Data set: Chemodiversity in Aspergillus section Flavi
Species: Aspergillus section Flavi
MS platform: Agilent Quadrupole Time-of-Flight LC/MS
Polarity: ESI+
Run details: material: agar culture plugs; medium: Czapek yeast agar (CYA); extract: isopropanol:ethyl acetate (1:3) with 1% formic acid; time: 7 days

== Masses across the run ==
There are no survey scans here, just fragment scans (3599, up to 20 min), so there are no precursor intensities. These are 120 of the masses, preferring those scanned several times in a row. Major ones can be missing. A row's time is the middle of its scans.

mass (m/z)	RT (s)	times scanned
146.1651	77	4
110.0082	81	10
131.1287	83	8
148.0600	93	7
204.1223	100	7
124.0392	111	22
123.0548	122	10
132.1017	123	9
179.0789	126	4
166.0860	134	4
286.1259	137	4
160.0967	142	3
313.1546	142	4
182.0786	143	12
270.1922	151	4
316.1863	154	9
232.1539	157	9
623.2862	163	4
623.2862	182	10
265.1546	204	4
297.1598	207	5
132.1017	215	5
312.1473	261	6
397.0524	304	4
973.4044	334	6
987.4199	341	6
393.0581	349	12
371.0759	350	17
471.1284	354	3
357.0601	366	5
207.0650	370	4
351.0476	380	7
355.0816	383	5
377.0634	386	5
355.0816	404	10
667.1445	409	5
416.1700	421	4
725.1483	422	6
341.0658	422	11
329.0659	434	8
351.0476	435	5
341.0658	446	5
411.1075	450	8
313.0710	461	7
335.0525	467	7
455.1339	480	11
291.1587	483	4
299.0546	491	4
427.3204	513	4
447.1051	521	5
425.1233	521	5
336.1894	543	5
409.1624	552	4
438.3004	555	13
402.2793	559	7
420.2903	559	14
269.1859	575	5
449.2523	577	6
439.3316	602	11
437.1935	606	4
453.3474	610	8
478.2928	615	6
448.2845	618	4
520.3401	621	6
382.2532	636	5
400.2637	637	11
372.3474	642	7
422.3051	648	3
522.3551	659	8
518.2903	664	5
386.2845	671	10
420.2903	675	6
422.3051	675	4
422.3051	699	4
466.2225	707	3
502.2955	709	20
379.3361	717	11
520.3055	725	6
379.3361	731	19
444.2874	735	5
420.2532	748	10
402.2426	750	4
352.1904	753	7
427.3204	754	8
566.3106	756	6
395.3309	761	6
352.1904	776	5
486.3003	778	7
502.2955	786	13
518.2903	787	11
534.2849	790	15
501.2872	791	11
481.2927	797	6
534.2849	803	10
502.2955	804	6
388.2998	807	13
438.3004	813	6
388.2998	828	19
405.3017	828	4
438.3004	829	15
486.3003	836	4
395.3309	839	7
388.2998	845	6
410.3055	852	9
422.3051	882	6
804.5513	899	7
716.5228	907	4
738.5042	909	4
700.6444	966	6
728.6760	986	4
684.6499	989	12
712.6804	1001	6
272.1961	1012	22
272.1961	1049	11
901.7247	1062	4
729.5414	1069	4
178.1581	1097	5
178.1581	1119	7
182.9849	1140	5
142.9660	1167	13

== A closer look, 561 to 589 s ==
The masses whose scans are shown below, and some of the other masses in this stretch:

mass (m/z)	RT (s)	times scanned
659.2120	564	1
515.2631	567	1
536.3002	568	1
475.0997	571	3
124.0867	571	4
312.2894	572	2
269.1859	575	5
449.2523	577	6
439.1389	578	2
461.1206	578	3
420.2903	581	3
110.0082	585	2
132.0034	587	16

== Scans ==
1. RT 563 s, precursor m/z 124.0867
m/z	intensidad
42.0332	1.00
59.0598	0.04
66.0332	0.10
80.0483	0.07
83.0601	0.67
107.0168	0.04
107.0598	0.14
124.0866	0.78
Composition C6H10N3+; not identified further.
Peak assignments:
- 42.0332 = C2H4N+ (loss of C4H6N2)
- 59.0598 = C2H7N2+ (loss of C4H3N)
- 66.0332 = C4H4N+ (loss of C2H6N2)
- 80.0483 = C5H6N+ (loss of CH4N2)
- 83.0601 = C4H7N2+ (loss of C2H3N)
- 107.0598 = C6H7N2+ (loss of NH3)
- 124.0866 = precursor

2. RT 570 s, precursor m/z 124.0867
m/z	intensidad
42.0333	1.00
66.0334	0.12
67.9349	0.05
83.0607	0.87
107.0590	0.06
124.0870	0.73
Composition C6H10N3+; not identified further.
Peak assignments:
- 42.0333 = C2H4N+ (loss of C4H6N2)
- 66.0334 = C4H4N+ (loss of C2H6N2)
- 83.0607 = C4H7N2+ (loss of C2H3N)
- 124.0870 = precursor

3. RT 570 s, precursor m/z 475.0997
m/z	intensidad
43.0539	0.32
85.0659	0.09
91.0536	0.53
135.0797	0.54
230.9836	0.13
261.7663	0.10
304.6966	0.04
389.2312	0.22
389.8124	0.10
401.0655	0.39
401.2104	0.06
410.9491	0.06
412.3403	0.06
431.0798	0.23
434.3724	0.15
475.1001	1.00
Fragments with one fitting formula: 91.0536 C7H7+, 43.0539 C3H7+. Commonly read as 91.0536 (benzyl or tropylium), though other structures fit. Tentative formulas, best first: C18H23N2O11S+ 0.10.

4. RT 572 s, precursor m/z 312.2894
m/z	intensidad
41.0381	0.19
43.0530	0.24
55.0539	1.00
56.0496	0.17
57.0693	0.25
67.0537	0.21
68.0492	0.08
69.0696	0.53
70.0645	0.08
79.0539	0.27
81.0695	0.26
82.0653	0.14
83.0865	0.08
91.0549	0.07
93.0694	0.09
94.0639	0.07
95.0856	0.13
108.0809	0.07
Likely formula C19H37NO2 ([M+H]+, ion C19H38NO2+).
Peak assignments:
- 41.0381 = C3H5+
- 55.0539 = C4H7+
- 56.0496 = C3H6N+
- 57.0693 = C4H9+
- 67.0537 = C5H7+
- 68.0492 = C4H6N+
- 69.0696 = C5H9+
- 70.0645 = C4H8N+
- 79.0539 = C6H7+
- 81.0695 = C6H9+
- 82.0653 = C5H8N+
- 91.0549 = C7H7+
- 93.0694 = C7H9+
- 95.0856 = C7H11+
- 108.0809 = C7H10N+

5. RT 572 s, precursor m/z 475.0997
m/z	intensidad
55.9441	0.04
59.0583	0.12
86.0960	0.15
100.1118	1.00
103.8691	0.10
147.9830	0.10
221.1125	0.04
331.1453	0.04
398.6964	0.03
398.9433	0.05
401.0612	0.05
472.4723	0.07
Fragments with one fitting formula: 100.1118 C6H14N+, 86.0960 C5H12N+. Commonly read as 86.0960 (leucine or isoleucine immonium), though other structures fit.

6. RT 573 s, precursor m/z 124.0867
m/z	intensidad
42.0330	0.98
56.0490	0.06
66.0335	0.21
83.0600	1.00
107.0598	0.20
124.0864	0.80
Composition C6H10N3+; not identified further.
Peak assignments:
- 42.0330 = C2H4N+ (loss of C4H6N2)
- 56.0490 = C3H6N+ (loss of C3H4N2)
- 66.0335 = C4H4N+ (loss of C2H6N2)
- 83.0600 = C4H7N2+ (loss of C2H3N)
- 107.0598 = C6H7N2+ (loss of NH3)
- 124.0864 = precursor

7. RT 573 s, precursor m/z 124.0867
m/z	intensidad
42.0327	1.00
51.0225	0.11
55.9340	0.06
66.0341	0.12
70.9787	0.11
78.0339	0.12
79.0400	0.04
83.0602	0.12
Composition C6H10N3+; not identified further. This scan alone may not settle the call.

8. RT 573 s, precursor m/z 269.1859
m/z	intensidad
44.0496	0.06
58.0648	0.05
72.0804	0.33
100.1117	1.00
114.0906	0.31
Best ion formula, uncertain: C14H25N2O3+.
Peak assignments:
- 44.0496 = C2H6N+
- 58.0648 = C3H8N+
- 72.0804 = C4H10N+ (loss of C10H15NO3)
- 100.1117 = C6H14N+ (loss of C8H11NO3)
- 114.0906 = C6H12NO+ (loss of C8H13NO2)

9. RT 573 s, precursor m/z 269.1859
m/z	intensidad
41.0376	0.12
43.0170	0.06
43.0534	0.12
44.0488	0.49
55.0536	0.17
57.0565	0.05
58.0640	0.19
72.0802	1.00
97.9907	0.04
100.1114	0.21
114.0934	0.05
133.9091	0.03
Tentative formulas, best first: C14H25N2O3+ 0.66. Top candidate: [M+H]+ of C14H24N2O3. Under C14H25N2O3+: assigned ions: 100.1114 C6H14N+, 72.0802 C4H10N+, 58.0640 C3H8N+, 55.0536 C4H7+, 44.0488 C2H6N+, 43.0534 C3H7+, 43.0170 C2H3O+, 41.0376 C3H5+.

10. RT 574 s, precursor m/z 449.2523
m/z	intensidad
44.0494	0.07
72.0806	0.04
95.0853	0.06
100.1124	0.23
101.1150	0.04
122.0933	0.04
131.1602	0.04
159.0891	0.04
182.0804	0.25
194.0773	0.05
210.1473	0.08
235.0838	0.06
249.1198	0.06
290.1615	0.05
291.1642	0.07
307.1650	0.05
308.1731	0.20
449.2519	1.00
Fragments with one fitting formula: 100.1124 C6H14N+, 95.0853 C7H11+, 72.0806 C4H10N+, 44.0494 C2H6N+.

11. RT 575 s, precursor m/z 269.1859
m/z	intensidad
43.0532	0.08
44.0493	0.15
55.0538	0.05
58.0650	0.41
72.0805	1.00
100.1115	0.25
Tentative formulas, best first: C14H25N2O3+ 0.89. Top candidate: [M+H]+ of C14H24N2O3. Under C14H25N2O3+: peaks explained: 100.1115 C6H14N+, 72.0805 C4H10N+, 58.0650 C3H8N+, 55.0538 C4H7+, 44.0493 C2H6N+, 43.0532 C3H7+.

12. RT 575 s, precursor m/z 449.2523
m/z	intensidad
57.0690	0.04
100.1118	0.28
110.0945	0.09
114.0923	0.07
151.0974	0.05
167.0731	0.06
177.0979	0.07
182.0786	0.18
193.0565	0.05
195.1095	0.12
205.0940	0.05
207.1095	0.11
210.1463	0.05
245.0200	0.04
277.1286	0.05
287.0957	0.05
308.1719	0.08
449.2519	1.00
Fragments with one fitting formula: 151.0974 C7H11N4+, 100.1118 C6H14N+.

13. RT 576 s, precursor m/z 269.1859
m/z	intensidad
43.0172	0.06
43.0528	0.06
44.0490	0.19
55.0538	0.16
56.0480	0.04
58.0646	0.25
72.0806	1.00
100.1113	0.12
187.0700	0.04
Tentative formulas, best first: C14H25N2O3+ 0.87. Top candidate: [M+H]+ of C14H24N2O3. Under C14H25N2O3+: assigned product ions: 100.1113 C6H14N+, 72.0806 C4H10N+, 58.0646 C3H8N+, 55.0538 C4H7+, 44.0490 C2H6N+, 43.0172 C2H3O+.

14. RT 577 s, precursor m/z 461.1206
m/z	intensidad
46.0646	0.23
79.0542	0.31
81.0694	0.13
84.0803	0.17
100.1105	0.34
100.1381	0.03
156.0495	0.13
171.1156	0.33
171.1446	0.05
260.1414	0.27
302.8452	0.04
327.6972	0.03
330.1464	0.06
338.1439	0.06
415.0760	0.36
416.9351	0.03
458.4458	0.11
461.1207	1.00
Fragments with one fitting formula: 84.0803 C5H10N+, 81.0694 C6H9+, 79.0542 C6H7+, 46.0646 C2H8N+. Commonly read as 84.0803 (lysine or pipecolate immonium), though other structures fit.

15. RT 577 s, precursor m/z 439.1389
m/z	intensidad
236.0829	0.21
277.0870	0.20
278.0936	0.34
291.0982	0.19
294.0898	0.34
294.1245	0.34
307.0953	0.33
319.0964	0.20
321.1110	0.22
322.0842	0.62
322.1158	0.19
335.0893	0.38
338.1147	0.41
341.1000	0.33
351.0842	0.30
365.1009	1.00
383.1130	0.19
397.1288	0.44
Tentative: Kotanin (C24H22O8, [M+H]+), COc1cc(C)c2c(OC)cc(=O)oc2c1-c1c(OC)cc(C)c2c(OC)cc(=O)oc12, or a close isomer.
Peak assignments:
- 236.0829 = C16H12O2+•
- 278.0936 = C18H14O3+•
- 294.1245 = C19H18O3+•
- 307.0953 = C19H15O4+ (loss of C5H8O4)
- 319.0964 = C20H15O4+ (loss of C4H8O4)
- 321.1110 = C20H17O4+ (loss of C4H6O4)
- 322.0842 = C19H14O5+•
- 338.1147 = C20H18O5+•
- 341.1000 = C19H17O6+ (loss of C5H6O2)
- 351.0842 = C20H15O6+ (loss of C4H8O2)
- 365.1009 = C21H17O6+ (loss of C3H6O2)
- 383.1130 = C21H19O7+ (loss of C3H4O)
- 397.1288 = C22H21O7+ (loss of C2H2O)

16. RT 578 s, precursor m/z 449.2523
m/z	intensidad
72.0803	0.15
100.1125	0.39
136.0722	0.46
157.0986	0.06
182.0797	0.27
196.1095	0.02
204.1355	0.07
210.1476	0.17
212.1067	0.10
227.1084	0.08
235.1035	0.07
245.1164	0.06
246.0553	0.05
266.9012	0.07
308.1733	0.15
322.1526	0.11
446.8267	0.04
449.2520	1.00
Fragments with one fitting formula: 100.1125 C6H14N+, 72.0803 C4H10N+.

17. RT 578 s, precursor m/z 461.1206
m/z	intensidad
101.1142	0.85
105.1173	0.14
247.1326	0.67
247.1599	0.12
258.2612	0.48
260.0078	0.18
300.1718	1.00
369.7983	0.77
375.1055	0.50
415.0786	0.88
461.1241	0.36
Appears at about the same time as scan 15, and the two masses fit one molecule, C24H22O8, as [M+H]+ there and [M+Na]+ here. That would make the ion C24H22NaO8+.

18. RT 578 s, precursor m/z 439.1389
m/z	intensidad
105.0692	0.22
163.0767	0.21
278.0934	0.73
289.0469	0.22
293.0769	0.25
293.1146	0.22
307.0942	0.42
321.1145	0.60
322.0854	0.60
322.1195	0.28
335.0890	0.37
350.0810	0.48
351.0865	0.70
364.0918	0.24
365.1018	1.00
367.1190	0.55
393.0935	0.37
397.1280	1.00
Tentatively Kotanin, COc1cc(C)c2c(OC)cc(=O)oc2c1-c1c(OC)cc(C)c2c(OC)cc(=O)oc12 (C24H22O8, [M+H]+).

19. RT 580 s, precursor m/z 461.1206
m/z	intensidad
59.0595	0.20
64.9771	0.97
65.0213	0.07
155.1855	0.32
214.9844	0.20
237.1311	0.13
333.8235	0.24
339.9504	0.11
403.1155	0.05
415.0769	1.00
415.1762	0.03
Elutes with scan 15, and together they fit one molecule, C24H22O8, as [M+H]+ there and [M+Na]+ here. That would make the ion C24H22NaO8+.

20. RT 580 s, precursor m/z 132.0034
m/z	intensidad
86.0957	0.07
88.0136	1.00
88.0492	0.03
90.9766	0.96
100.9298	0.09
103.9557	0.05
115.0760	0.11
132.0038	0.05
Likely inorganic or metal-containing ion. This scan alone may not settle the call.

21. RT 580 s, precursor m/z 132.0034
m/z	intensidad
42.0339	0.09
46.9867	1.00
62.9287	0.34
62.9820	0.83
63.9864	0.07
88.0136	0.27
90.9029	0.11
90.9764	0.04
Likely inorganic or metal-containing ion.

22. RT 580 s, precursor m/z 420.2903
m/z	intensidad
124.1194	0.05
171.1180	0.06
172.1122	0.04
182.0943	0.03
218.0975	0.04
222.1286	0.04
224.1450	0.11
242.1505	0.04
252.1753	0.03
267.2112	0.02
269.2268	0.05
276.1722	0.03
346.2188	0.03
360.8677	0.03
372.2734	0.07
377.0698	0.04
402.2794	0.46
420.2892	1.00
Precursor loses H2O to 402.2794. Fragments with one fitting formula: 172.1122 C12H14N+.

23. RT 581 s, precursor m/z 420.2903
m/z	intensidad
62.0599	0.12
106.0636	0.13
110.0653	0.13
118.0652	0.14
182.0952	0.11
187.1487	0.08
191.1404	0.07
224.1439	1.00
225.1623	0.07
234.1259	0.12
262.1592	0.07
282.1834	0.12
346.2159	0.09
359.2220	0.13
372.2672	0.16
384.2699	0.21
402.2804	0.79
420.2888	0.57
Precursor loses H2O to 402.2804, 2 H2O to 384.2699. Fragments with one fitting formula: 118.0652 C8H8N+, 62.0599 C2H8NO+.

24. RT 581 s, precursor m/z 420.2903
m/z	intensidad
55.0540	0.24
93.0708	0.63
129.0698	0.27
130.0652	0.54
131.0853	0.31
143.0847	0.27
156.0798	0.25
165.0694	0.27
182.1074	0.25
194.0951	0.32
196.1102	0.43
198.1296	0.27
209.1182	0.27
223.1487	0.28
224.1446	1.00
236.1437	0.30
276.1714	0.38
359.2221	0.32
Fragments with one fitting formula: 143.0847 C11H11+, 131.0853 C10H11+, 130.0652 C9H8N+, 129.0698 C10H9+, 55.0540 C4H7+. Commonly read as 130.0652 (indole methylene), though other structures fit.

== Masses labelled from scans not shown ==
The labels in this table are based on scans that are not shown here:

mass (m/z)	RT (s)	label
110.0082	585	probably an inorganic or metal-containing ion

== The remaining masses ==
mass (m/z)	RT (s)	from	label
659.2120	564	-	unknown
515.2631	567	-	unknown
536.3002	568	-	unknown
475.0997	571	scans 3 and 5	unknown
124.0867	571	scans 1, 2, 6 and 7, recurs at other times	C6H10N3+ (perhaps background, or a peak's tail)
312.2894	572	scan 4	probably C19H37NO2 [M+H]+
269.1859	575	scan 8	tentatively C14H25N2O3+
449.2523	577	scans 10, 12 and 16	unknown
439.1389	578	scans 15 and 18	tentatively Kotanin or an isomer, C24H22O8 [M+H]+
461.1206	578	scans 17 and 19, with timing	probably [M+Na]+ of the molecule that gives 439.1389 (tentatively Kotanin or an isomer)
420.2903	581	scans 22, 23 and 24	unknown
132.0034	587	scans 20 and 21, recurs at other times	probably an inorganic or metal-containing ion (perhaps background, or a peak's tail)

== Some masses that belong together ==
- At 578 s, 2 masses probably come from one molecule, tentatively Kotanin or an isomer (C24H22O8): 439.1389 [M+H]+ and 461.1206 [M+Na]+.